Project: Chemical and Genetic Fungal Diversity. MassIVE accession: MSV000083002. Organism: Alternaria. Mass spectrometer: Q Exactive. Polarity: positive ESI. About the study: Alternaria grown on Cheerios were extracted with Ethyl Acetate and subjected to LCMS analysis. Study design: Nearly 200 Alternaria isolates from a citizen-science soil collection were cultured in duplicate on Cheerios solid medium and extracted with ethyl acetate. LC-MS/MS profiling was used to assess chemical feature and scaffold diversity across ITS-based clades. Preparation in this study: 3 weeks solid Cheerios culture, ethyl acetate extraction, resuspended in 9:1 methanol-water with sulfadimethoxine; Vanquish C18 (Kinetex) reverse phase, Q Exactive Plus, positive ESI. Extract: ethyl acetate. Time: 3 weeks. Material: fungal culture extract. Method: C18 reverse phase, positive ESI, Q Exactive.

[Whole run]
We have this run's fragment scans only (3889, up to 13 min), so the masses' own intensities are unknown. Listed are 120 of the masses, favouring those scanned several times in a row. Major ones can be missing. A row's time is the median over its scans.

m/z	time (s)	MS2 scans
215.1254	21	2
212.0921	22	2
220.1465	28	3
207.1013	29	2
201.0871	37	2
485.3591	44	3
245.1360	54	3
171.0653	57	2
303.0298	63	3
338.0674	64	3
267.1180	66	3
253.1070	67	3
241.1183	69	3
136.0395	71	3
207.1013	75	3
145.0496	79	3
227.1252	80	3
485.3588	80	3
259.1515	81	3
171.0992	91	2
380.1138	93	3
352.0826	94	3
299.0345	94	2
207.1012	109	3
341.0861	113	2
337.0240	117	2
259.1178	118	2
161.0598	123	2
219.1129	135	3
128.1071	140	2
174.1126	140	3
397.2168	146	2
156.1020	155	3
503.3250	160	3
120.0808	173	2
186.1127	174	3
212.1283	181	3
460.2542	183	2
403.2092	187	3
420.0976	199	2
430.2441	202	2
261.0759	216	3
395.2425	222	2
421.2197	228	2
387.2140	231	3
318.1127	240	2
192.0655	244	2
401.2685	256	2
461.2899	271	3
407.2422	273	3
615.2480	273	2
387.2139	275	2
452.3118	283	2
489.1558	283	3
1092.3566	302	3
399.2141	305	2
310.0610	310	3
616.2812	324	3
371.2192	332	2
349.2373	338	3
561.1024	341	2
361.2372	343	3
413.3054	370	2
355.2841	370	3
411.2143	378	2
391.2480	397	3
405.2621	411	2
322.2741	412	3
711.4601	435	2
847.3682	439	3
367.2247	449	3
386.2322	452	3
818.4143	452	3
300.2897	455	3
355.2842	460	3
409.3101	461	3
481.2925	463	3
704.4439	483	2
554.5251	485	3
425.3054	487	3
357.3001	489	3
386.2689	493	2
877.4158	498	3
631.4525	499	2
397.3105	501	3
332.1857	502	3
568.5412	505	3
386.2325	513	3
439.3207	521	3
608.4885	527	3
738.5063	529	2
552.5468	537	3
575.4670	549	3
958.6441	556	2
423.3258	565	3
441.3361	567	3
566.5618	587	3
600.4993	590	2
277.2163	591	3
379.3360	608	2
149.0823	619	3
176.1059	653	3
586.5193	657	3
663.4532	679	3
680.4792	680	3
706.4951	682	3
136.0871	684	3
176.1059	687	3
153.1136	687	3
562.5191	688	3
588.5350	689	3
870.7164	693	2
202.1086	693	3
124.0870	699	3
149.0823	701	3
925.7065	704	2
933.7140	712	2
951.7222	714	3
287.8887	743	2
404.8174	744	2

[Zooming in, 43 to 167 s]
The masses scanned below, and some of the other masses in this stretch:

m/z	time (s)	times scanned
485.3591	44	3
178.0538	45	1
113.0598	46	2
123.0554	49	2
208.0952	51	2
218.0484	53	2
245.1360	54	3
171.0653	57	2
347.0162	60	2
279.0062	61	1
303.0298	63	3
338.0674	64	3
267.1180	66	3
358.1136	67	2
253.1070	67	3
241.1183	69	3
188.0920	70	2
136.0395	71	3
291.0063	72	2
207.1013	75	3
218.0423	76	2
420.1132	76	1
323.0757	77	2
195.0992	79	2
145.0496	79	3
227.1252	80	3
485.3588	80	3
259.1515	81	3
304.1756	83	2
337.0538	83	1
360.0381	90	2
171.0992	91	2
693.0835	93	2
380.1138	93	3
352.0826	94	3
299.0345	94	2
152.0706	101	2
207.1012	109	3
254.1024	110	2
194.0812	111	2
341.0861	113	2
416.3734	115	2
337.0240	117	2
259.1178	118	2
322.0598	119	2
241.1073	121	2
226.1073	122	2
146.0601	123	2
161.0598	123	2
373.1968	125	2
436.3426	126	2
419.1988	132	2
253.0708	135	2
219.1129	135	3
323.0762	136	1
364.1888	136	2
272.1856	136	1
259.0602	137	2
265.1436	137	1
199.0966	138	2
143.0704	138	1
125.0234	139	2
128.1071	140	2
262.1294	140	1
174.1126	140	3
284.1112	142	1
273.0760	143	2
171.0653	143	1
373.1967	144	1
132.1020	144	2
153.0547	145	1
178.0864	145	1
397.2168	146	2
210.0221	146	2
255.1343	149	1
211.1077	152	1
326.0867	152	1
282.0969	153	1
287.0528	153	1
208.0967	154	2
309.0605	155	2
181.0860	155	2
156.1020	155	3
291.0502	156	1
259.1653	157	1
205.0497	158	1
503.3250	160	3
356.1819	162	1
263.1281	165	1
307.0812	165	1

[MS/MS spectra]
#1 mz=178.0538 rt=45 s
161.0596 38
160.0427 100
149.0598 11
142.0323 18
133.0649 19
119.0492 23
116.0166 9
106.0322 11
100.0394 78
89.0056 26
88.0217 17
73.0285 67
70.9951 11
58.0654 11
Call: Mass differences fit H2O to 160.0427, 2 H2O to 142.0323. By mass alone: 100.0394 C4H6NO2+, 73.0285 C3H5O2+, 58.0654 C3H8N+. Tentative formulas, best first: C6H12NO3S+, score 0.47.

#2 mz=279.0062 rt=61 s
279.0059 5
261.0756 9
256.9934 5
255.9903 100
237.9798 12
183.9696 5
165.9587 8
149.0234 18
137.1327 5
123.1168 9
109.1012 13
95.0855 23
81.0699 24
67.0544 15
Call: By mass alone: 67.0544 C5H7+.

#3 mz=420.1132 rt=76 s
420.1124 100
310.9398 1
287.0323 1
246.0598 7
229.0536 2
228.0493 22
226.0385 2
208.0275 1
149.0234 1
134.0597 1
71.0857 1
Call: By mass alone: 71.0857 C5H11+.

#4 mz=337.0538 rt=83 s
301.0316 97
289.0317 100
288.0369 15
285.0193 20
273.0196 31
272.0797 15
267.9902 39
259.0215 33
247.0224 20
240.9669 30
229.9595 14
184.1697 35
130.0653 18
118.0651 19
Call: Reads as metal adduct ion. Estimated probability 0.60.

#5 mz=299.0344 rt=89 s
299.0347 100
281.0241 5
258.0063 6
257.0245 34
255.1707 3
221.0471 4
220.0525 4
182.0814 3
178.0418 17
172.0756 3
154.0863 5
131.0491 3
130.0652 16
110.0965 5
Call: Likely formula C13H12Cl2N2O2 ([M+H]+, ion C13H13Cl2N2O2+). Estimated probability 0.84.
Peaks: 110.0965 C7H12N+; 130.0652 C9H8N+; 131.0491 C9H7O+; 154.0863 C8H12NO2+; 172.0756 C11H10NO+; 178.0418 C10H9ClN+; 220.0525 C12H11ClNO+ (loss of CH2ClNO); 221.0471 C11H10ClN2O+ (loss of C2H3ClO); 257.0245 C11H11Cl2N2O+ (loss of C2H2O); 281.0241 C13H11Cl2N2O+ (loss of H2O); 299.0347 C13H13Cl2N2O2+ (precursor)

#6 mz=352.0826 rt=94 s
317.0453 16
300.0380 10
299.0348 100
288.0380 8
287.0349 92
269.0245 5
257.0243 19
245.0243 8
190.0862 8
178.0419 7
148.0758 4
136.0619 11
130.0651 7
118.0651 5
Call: Tentatively CC(=O)Nc1ccc(C(O)C(CO)NC(=O)C(Cl)Cl)cc1 (C13H16Cl2N2O4, [M+NH4]+). Estimated probability 0.67.
Structure candidates for C13H16Cl2N2O4 [M+NH4]+, most likely first: CC(=O)Nc1ccc(C(O)C(CO)NC(=O)C(Cl)Cl)cc1 (67%); CC(=O)Nc1cccc(C(O)C(CO)NC(=O)C(Cl)Cl)c1 (in silico) (3%); not listed (30%)
Peaks: 118.0651 C8H8N+; 130.0651 C9H8N+; 178.0419 C10H9ClN+; 190.0862 C11H12NO2+; 245.0243 C10H11Cl2N2O+; 257.0243 C11H11Cl2N2O+; 269.0245 C12H11Cl2N2O+; 287.0349 C12H13Cl2N2O2+; 299.0348 C13H13Cl2N2O2+ (loss of 2 H2O + NH3); 317.0453 C13H15Cl2N2O3+ (loss of H2O + NH3)

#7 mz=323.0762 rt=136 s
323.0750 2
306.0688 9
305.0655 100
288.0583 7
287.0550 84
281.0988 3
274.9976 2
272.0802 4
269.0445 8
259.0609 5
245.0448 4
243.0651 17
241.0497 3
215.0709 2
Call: Likely formula C15H14O8 ([M+H]+, ion C15H15O8+). Estimated probability 0.98.
Structure candidates for C15H14O8 [M+H]+, most likely first: COc1cc(O)c(C(=O)O)c(C2=CC(=O)OC2(C)CC(=O)O)c1 (20%); Altenuic acid IV, COc1cc(O)c(C(=O)O)c(C(=CC(=O)O)C(C)=CC(=O)O)c1 (6%); not listed (74%)
Peaks: 243.0651 C14H11O4+ (loss of CH4O4); 259.0609 C14H11O5+ (loss of CH2O2 + H2O); 269.0445 C15H9O5+ (loss of 3 H2O); 287.0550 C15H11O6+ (loss of 2 H2O); 305.0655 C15H13O7+ (loss of H2O); 323.0750 C15H15O8+ (precursor)

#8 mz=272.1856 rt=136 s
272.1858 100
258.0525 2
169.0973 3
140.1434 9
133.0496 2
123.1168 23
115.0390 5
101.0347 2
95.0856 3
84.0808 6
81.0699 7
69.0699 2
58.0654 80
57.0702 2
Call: Likely formula C14H25NO4 ([M+H]+, ion C14H26NO4+). Estimated probability 0.95. Likely class: Fatty Acyls.
Structure candidates for C14H25NO4 [M+H]+, most likely first: COC(=O)CCC(=O)OC1CC(C)(C)NC(C)(C)C1 (25%); CC1(C)CC(OC(=O)CCCC(=O)O)CC(C)(C)N1 (23%); CC(CC(=O)OC1CC(C)(C)NC(C)(C)C1)C(=O)O (4%); not listed (48%)
Peaks: 58.0654 C3H8N+; 81.0699 C6H9+; 84.0808 C5H10N+; 115.0390 C5H7O3+; 123.1168 C9H15+; 140.1434 C9H18N+; 272.1858 C14H26NO4+ (precursor)

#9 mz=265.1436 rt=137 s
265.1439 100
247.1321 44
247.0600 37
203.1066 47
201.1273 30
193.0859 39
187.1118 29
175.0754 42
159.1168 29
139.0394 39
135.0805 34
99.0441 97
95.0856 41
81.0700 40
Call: Ion formula C15H21O4+; adduct and structure open. Estimated probability 1.00.
Peaks: 81.0700 C6H9+; 95.0856 C7H11+; 99.0441 C5H7O2+; 135.0805 C9H11O+; 139.0394 C7H7O3+; 159.1168 C12H15+; 175.0754 C11H11O2+ (loss of C4H10O2); 187.1118 C13H15O+ (loss of C2H6O3); 193.0859 C11H13O3+ (loss of C4H8O); 201.1273 C14H17O+ (loss of CH2O2 + H2O); 203.1066 C13H15O2+ (loss of C2H6O2); 247.1321 C15H19O3+ (loss of H2O); 265.1439 C15H21O4+ (precursor)

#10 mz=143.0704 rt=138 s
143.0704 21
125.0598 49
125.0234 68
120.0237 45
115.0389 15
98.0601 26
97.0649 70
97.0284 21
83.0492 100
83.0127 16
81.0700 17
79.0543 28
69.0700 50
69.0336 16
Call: Ion formula C7H11O3+; adduct and structure open. Estimated probability 0.99.
Peaks: 69.0336 C4H5O+ (loss of C3H6O2); 69.0700 C5H9+ (loss of C2H2O3); 79.0543 C6H7+ (loss of CH2O2 + H2O); 81.0700 C6H9+ (loss of CH2O3); 83.0127 C4H3O2+ (loss of C3H8O); 83.0492 C5H7O+ (loss of C2H4O2); 97.0284 C5H5O2+ (loss of C2H6O); 97.0649 C6H9O+ (loss of CH2O2); 115.0389 C5H7O3+ (loss of C2H4); 125.0598 C7H9O2+ (loss of H2O); 143.0704 C7H11O3+ (precursor)

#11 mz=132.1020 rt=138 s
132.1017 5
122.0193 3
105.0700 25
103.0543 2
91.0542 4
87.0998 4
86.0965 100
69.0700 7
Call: Likely formula C6H13NO2 ([M+H]+, ion C6H14NO2+). Estimated probability 1.00. Likely class: Carboxylic acids and derivatives.
Structure candidates for C6H13NO2 [M+H]+, most likely first: Leucine, CC(C)CC(N)C(=O)O (15%); Isoleucine, CCC(C)C(N)C(=O)O (4%); Norleucine, CCCCC(N)C(=O)O (4%); not listed (77%)
Peaks: 69.0700 C5H9+ (loss of CH5NO2); 86.0965 C5H12N+ (loss of CH2O2); 132.1017 C6H14NO2+ (precursor)

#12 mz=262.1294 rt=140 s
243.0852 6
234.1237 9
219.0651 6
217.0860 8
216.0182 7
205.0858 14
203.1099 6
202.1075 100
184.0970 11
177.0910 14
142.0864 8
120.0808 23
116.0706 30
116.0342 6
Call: Likely formula C11H19NO6 ([M+H]+, ion C11H20NO6+). Estimated probability 0.92.
Structure candidates for C11H19NO6 [M+H]+, most likely first: CC(=O)OCC(C)(C)C(O)C(=O)NCCC(=O)O (in silico) (13%); CC(=O)OC(=O)CCNC(=O)C(O)C(C)(C)CO (6%); not listed (81%)
Peaks: 116.0342 C4H6NO3+; 116.0706 C5H10NO2+; 120.0808 C8H10N+; 142.0864 C7H12NO2+; 184.0970 C9H14NO3+ (loss of C2H6O3); 202.1075 C9H16NO4+ (loss of C2H4O2)

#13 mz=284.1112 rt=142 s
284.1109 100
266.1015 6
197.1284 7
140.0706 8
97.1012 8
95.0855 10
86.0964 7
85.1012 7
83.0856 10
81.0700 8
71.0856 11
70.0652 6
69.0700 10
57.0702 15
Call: Appears at about the same time as scan 12, and the two masses fit one molecule, C11H19NO6, as [M+H]+ there and [M+Na]+ here. That would make the ion C11H19NNaO6+.
Peaks: 57.0702 C4H9+; 69.0700 C5H9+; 70.0652 C4H8N+; 71.0856 C5H11+; 81.0700 C6H9+; 83.0856 C6H11+; 85.1012 C6H13+; 86.0964 C5H12N+; 95.0855 C7H11+; 97.1012 C7H13+; 140.0706 C7H10NO2+; 284.1109 C11H19NNaO6+ (precursor)

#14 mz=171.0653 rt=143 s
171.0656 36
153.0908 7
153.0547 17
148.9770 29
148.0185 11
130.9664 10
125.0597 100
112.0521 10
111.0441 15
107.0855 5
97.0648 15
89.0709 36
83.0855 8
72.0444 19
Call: Likely formula C8H10O4 ([M+H]+, ion C8H11O4+). Estimated probability 0.99.
Structure candidates for C8H10O4 [M+H]+, most likely first: Penicillic acid, C=C(C)C(=O)C(=CC(=O)O)OC (15%); 5-hydroxy-4-methoxy-5-prop-1-en-2-ylfuran-2-one, C=C(C)C1(O)OC(=O)C=C1OC (6%); not listed (79%)
Peaks: 83.0855 C6H11+ (loss of C2O4); 97.0648 C6H9O+ (loss of C2H2O3); 111.0441 C6H7O2+ (loss of C2H4O2); 125.0597 C7H9O2+ (loss of CH2O2); 153.0547 C8H9O3+ (loss of H2O); 171.0656 C8H11O4+ (precursor)

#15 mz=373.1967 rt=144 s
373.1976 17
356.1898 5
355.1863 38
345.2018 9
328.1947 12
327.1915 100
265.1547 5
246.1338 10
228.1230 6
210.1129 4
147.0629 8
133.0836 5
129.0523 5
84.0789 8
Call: Likely formula C17H28N2O7 ([M+H]+, ion C17H29N2O7+). Estimated probability 0.94.
Peaks: 210.1129 C11H16NO3+; 228.1230 C11H18NO4+; 246.1338 C11H20NO5+; 265.1547 C14H21N2O3+; 327.1915 C16H27N2O5+ (loss of CH2O2); 345.2018 C16H29N2O6+ (loss of CO); 355.1863 C17H27N2O6+ (loss of H2O); 373.1976 C17H29N2O7+ (precursor)

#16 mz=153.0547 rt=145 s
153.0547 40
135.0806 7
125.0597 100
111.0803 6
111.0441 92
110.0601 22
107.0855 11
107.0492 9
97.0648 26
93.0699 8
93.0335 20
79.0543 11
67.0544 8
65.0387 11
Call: Comes out with scan 14, and together they fit one molecule, C8H10O4, as [M+H]+ there and [M+H-H2O]+ here. So this ion is probably C8H9O3+.
Peaks: 65.0387 C5H5+ (loss of C3H4O3); 67.0544 C5H7+ (loss of C3H2O3); 79.0543 C6H7+ (loss of C2H2O3); 93.0335 C6H5O+ (loss of C2H4O2); 97.0648 C6H9O+ (loss of C2O2); 107.0492 C7H7O+ (loss of CH2O2); 111.0441 C6H7O2+ (loss of C2H2O); 125.0597 C7H9O2+ (loss of CO); 153.0547 C8H9O3+ (precursor)

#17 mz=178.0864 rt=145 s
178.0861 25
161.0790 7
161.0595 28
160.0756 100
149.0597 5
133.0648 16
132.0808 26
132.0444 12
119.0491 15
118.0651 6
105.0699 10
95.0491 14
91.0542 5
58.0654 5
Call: Ion formula C10H12NO2+; adduct and structure open. Estimated probability 1.00.
Peaks: 58.0654 C3H8N+; 91.0542 C7H7+ (loss of C3H5NO2); 95.0491 C6H7O+ (loss of C4H5NO); 105.0699 C8H9+ (loss of C2H3NO2); 118.0651 C8H8N+ (loss of C2H4O2); 119.0491 C8H7O+ (loss of C2H5NO); 132.0444 C8H6NO+ (loss of C2H6O); 132.0808 C9H10N+ (loss of CH2O2); 133.0648 C9H9O+ (loss of CH3NO); 149.0597 C9H9O2+ (loss of CH3N); 160.0756 C10H10NO+ (loss of H2O); 161.0595 C10H9O2+ (loss of NH3); 178.0861 C10H12NO2+ (precursor)

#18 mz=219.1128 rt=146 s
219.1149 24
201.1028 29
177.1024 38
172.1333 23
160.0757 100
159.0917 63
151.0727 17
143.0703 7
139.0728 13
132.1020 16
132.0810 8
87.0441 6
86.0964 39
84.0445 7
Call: Likely formula C12H14N2O2 ([M+H]+, ion C12H15N2O2+). Estimated probability 0.83.
Peaks: 84.0445 C4H6NO+; 87.0441 C4H7O2+; 132.0810 C9H10N+ (loss of C3H5NO2); 159.0917 C10H11N2+ (loss of C2H4O2); 160.0757 C10H10NO+ (loss of C2H5NO); 177.1024 C10H13N2O+ (loss of C2H2O); 201.1028 C12H13N2O+ (loss of H2O); 219.1149 C12H15N2O2+ (precursor)

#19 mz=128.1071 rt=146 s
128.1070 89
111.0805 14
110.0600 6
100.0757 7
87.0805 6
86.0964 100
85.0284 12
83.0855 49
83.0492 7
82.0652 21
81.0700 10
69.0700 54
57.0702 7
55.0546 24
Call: Ion formula C7H14NO+; adduct and structure open. Estimated probability 1.00.
Peaks: 55.0546 C4H7+ (loss of C3H7NO); 57.0702 C4H9+ (loss of C3H5NO); 69.0700 C5H9+ (loss of C2H5NO); 81.0700 C6H9+ (loss of CH5NO); 82.0652 C5H8N+ (loss of C2H6O); 83.0492 C5H7O+ (loss of C2H7N); 83.0855 C6H11+ (loss of CH3NO); 86.0964 C5H12N+ (loss of C2H2O); 87.0805 C5H11O+ (loss of C2H3N); 100.0757 C5H10NO+ (loss of C2H4); 111.0805 C7H11O+ (loss of NH3); 128.1070 C7H14NO+ (precursor)

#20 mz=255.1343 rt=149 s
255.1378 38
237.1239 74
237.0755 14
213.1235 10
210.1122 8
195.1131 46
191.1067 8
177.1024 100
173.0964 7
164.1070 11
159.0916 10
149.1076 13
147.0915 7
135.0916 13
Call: Formula only (level 4): C12H18N2O4, [M+H]+.
Peaks: 135.0916 C8H11N2+; 147.0915 C9H11N2+; 149.1076 C9H13N2+; 159.0916 C10H11N2+; 164.1070 C10H14NO+ (loss of C2H5NO3); 177.1024 C10H13N2O+ (loss of C2H6O3); 195.1131 C10H15N2O2+ (loss of C2H4O2); 210.1122 C11H16NO3+ (loss of CH3NO); 213.1235 C10H17N2O3+ (loss of C2H2O); 237.1239 C12H17N2O3+ (loss of H2O)

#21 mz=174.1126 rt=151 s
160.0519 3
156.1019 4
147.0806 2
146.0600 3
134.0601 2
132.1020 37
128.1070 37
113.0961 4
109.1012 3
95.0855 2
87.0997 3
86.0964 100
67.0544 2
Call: [M+H]+, C8H15NO3, CC(=O)NC(CC(C)C)C(=O)O, N-acetyl-l-leucine [level 2] Alternative with the same formula: N-Acetyl-D-allo-isoleucine (CCC(C)C(NC(C)=O)C(=O)O). Class: Organic acids and derivatives > Carboxylic acids and derivatives.
Peaks: 86.0964 C5H12N+ (loss of C3H4O3); 128.1070 C7H14NO+ (loss of CH2O2); 132.1020 C6H14NO2+ (loss of C2H2O); 156.1019 C8H14NO2+ (loss of H2O)

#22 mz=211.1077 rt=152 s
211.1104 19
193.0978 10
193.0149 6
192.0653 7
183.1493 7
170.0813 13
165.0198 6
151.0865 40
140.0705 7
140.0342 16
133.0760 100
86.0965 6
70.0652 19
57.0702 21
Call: Ion formula C10H15N2O3+; adduct and structure open. Estimated probability 0.99.
Peaks: 57.0702 C4H9+; 70.0652 C4H8N+; 86.0965 C5H12N+; 133.0760 C8H9N2+ (loss of C2H6O3); 140.0342 C6H6NO3+ (loss of C4H9N); 140.0705 C7H10NO2+ (loss of C3H5NO); 151.0865 C8H11N2O+ (loss of C2H4O2); 170.0813 C8H12NO3+ (loss of C2H3N); 193.0978 C10H13N2O2+ (loss of H2O)

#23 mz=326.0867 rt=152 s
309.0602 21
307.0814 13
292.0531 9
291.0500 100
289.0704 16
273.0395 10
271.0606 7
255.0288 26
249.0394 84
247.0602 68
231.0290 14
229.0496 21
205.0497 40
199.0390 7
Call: Ion formula C14H16NO8+; adduct and structure open. Estimated probability 1.00.
Peaks: 199.0390 C12H7O3+; 205.0497 C11H9O4+; 229.0496 C13H9O4+; 231.0290 C12H7O5+; 247.0602 C13H11O5+ (loss of CH5NO3); 249.0394 C12H9O6+ (loss of C2H7NO2); 273.0395 C14H9O6+ (loss of 2 H2O + NH3); 291.0500 C14H11O7+ (loss of H2O + NH3); 309.0602 C14H13O8+ (loss of NH3)

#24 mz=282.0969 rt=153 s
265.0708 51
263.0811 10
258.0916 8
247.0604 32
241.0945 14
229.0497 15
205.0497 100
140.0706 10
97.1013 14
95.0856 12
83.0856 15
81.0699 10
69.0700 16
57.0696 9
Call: Likely formula C13H12O6 ([M+NH4]+, ion C13H16NO6+). Estimated probability 0.91.
Peaks: 57.0696 C4H9+; 69.0700 C5H9+; 81.0699 C6H9+; 83.0856 C6H11+; 95.0856 C7H11+; 97.1013 C7H13+; 205.0497 C11H9O4+ (loss of C2H7NO2); 229.0497 C13H9O4+ (loss of 2 H2O + NH3); 241.0945 C11H15NO5+•; 247.0604 C13H11O5+ (loss of H2O + NH3); 265.0708 C13H13O6+ (loss of NH3)

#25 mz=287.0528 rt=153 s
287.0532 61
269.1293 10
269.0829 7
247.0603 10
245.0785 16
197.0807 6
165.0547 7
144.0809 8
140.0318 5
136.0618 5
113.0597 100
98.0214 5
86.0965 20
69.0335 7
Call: Elutes with scan 24, and together they fit one molecule, C13H12O6, as [M+NH4]+ there and [M+Na]+ here. From this scan alone: By mass alone: 113.0597 C6H9O2+, 86.0965 C5H12N+, 69.0335 C4H5O+.

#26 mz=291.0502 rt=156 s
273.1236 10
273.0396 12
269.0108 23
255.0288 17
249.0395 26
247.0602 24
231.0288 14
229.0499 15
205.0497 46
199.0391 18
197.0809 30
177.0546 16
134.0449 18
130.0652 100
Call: Best ion formula, uncertain: C14H11O7+. Estimated probability 0.62.
Peaks: 177.0546 C10H9O3+; 199.0391 C12H7O3+ (loss of C2H4O4); 205.0497 C11H9O4+ (loss of C3H2O3); 229.0499 C13H9O4+ (loss of CH2O3); 231.0288 C12H7O5+ (loss of C2H4O2); 247.0602 C13H11O5+ (loss of CO2); 249.0395 C12H9O6+ (loss of C2H2O); 273.0396 C14H9O6+ (loss of H2O)

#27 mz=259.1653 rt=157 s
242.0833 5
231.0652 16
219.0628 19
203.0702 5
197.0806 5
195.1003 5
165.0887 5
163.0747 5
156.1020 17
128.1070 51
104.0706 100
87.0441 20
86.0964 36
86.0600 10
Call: Likely formula C12H22N2O4 ([M+H]+, ion C12H23N2O4+). Estimated probability 0.99. Likely class: Carboxylic acids and derivatives.
Peaks: 86.0600 C4H8NO+; 86.0964 C5H12N+; 87.0441 C4H7O2+; 104.0706 C4H10NO2+; 128.1070 C7H14NO+; 156.1020 C8H14NO2+; 163.0747 C10H11O2+

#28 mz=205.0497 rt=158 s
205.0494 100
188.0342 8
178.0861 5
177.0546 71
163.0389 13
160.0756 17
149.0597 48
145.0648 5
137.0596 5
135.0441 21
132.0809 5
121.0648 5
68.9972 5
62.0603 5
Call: Ion formula C11H9O4+; adduct and structure open. Estimated probability 1.00.
Peaks: 68.9972 C3HO2+; 121.0648 C8H9O+ (loss of C3O3); 135.0441 C8H7O2+ (loss of C3H2O2); 149.0597 C9H9O2+ (loss of C2O2); 163.0389 C9H7O3+ (loss of C2H2O); 177.0546 C10H9O3+ (loss of CO); 205.0494 C11H9O4+ (precursor)

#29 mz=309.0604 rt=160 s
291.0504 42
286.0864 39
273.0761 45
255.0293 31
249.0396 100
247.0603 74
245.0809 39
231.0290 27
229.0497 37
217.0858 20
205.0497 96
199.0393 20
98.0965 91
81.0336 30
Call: Likely formula C14H12O8 ([M+H]+, ion C14H13O8+). Estimated probability 0.93.
Peaks: 81.0336 C5H5O+; 199.0393 C12H7O3+; 205.0497 C11H9O4+; 229.0497 C13H9O4+ (loss of CH4O4); 231.0290 C12H7O5+ (loss of C2H6O3); 247.0603 C13H11O5+ (loss of CH2O3); 249.0396 C12H9O6+ (loss of C2H4O2); 291.0504 C14H11O7+ (loss of H2O)

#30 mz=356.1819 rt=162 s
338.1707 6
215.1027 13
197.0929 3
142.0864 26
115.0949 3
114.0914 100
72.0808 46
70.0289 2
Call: Ion formula C16H26N3O6+; adduct and structure open. Estimated probability 0.95.
Peaks: 72.0808 C4H10N+; 114.0914 C6H12NO+; 142.0864 C7H12NO2+; 215.1027 C9H15N2O4+; 338.1707 C16H24N3O5+ (loss of H2O)

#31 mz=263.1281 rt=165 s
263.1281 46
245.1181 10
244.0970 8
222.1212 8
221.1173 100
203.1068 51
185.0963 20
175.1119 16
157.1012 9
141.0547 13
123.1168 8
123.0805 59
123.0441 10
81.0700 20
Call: Ion formula C15H19O4+; adduct and structure open. Estimated probability 0.99.
Peaks: 81.0700 C6H9+; 123.0441 C7H7O2+; 123.0805 C8H11O+; 123.1168 C9H15+; 141.0547 C7H9O3+; 157.1012 C12H13+; 175.1119 C12H15O+ (loss of C3H4O3); 185.0963 C13H13O+ (loss of C2H6O3); 203.1068 C13H15O2+ (loss of C2H4O2); 221.1173 C13H17O3+ (loss of C2H2O); 245.1181 C15H17O3+ (loss of H2O); 263.1281 C15H19O4+ (precursor)

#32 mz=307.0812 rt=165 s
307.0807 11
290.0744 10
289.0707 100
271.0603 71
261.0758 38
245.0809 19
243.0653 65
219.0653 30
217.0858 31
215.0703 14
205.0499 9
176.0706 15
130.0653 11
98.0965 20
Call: Likely formula C15H14O7 ([M+H]+, ion C15H15O7+). Estimated probability 0.82.
Peaks: 205.0499 C11H9O4+; 215.0703 C13H11O3+ (loss of C2H4O4); 217.0858 C13H13O3+ (loss of C2H2O4); 219.0653 C12H11O4+ (loss of C3H4O3); 243.0653 C14H11O4+ (loss of CH2O2 + H2O); 245.0809 C14H13O4+ (loss of CH2O3); 261.0758 C14H13O5+ (loss of CH2O2); 271.0603 C15H11O5+ (loss of 2 H2O); 289.0707 C15H13O6+ (loss of H2O); 307.0807 C15H15O7+ (precursor)

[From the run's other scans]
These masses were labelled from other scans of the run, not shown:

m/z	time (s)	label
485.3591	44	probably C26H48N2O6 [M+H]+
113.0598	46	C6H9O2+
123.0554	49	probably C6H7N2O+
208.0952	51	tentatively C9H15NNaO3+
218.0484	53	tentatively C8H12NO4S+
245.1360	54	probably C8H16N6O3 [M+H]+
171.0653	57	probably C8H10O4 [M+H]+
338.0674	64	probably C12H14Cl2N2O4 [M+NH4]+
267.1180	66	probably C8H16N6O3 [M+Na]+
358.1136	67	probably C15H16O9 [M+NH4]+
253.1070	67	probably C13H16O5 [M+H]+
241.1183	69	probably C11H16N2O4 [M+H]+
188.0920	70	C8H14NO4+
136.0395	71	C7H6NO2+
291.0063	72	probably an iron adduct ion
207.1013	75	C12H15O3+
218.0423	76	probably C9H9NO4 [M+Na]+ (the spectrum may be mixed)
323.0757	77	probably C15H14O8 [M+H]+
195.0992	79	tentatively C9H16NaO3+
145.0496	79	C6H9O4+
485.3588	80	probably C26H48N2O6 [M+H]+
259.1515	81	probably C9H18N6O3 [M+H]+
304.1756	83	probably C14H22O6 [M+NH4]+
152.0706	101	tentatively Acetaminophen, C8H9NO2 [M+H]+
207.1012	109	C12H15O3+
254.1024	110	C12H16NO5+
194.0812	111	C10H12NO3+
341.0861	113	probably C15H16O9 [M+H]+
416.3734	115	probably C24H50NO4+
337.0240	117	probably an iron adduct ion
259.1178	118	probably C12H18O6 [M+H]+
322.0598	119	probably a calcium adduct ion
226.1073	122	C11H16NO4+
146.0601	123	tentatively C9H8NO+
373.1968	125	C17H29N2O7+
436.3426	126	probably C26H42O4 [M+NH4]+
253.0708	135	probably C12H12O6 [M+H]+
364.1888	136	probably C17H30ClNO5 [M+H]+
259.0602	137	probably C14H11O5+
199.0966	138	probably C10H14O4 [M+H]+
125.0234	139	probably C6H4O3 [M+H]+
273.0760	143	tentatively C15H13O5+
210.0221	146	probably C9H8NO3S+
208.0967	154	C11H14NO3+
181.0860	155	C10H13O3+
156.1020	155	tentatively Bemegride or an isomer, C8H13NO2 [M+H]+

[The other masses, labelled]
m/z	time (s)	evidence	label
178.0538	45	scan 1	unknown
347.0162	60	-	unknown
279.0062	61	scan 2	unknown
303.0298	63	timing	probably [M+H-H2O]+ of the molecule that gives 338.0674 (C12H14Cl2N2O4)
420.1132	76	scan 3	unknown
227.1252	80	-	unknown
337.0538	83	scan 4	probably a metal adduct ion
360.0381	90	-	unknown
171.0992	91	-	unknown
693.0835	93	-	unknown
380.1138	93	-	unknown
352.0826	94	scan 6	tentatively CC(=O)Nc1ccc(C(O)C(CO)NC(=O)C(Cl)Cl)cc1, C13H16Cl2N2O4 [M+NH4]+
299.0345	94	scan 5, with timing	probably [M+H-2H2O]+ of the molecule that gives 352.0826 (tentatively CC(=O)Nc1ccc(C(O)C(CO)NC(=O)C(Cl)Cl)cc1)
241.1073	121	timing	probably [M+H-H2O]+ of the molecule that gives 259.1178 (C12H18O6)
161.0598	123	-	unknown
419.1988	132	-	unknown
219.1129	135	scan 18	probably C12H14N2O2 [M+H]+
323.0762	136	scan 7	probably C15H14O8 [M+H]+
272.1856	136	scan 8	probably C14H25NO4 [M+H]+
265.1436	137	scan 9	C15H21O4+
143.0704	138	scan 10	C7H11O3+
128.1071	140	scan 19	C7H14NO+
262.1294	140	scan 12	probably C11H19NO6 [M+H]+
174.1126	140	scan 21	putatively N-acetyl-l-leucine or an isomer, C8H15NO3 [M+H]+
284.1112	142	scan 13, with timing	probably [M+Na]+ of the molecule that gives 262.1294 (C11H19NO6)
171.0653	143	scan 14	probably C8H10O4 [M+H]+
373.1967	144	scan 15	probably C17H28N2O7 [M+H]+
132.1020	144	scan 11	probably C6H13NO2 [M+H]+
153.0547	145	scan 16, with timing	probably [M+H-H2O]+ of the molecule that gives 171.0653 (C8H10O4)
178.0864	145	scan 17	C10H12NO2+
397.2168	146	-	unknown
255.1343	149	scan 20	probably C12H18N2O4 [M+H]+
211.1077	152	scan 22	C10H15N2O3+
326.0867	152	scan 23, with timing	probably [M+NH4]+ of the molecule that gives 309.0605 (C14H12O8)
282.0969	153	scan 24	probably C13H12O6 [M+NH4]+
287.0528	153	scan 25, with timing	probably [M+Na]+ of the molecule that gives 282.0969 (C13H12O6)
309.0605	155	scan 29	probably C14H12O8 [M+H]+
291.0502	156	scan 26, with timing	probably [M+H-H2O]+ of the molecule that gives 309.0605 (C14H12O8)
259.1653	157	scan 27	probably C12H22N2O4 [M+H]+
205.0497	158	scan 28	C11H9O4+
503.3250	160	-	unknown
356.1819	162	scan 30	C16H26N3O6+
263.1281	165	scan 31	C15H19O4+
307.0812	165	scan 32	probably C15H14O7 [M+H]+

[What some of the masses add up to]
- At 64 s, 2 masses probably come from one molecule, C12H14Cl2N2O4: 338.0674 [M+NH4]+ and 303.0298 [M+H-H2O]+.
- At 94 s, 2 masses probably come from one molecule, tentatively CC(=O)Nc1ccc(C(O)C(CO)NC(=O)C(Cl)Cl)cc1 (C13H16Cl2N2O4): 352.0826 [M+NH4]+ and 299.0345 [M+H-2H2O]+.
- At 118 s, 2 masses probably come from one molecule, C12H18O6: 259.1178 [M+H]+ and 241.1073 [M+H-H2O]+.
- At 140 s, 2 masses probably come from one molecule, C11H19NO6: 262.1294 [M+H]+ and 284.1112 [M+Na]+.
- At 143 s, 2 masses probably come from one molecule, C8H10O4: 171.0653 [M+H]+ and 153.0547 [M+H-H2O]+.
- At 153 s, 2 masses probably come from one molecule, C13H12O6: 282.0969 [M+NH4]+ and 287.0528 [M+Na]+.
- At 155 s, 3 masses probably come from one molecule, C14H12O8: 309.0605 [M+H]+, 326.0867 [M+NH4]+ and 291.0502 [M+H-H2O]+.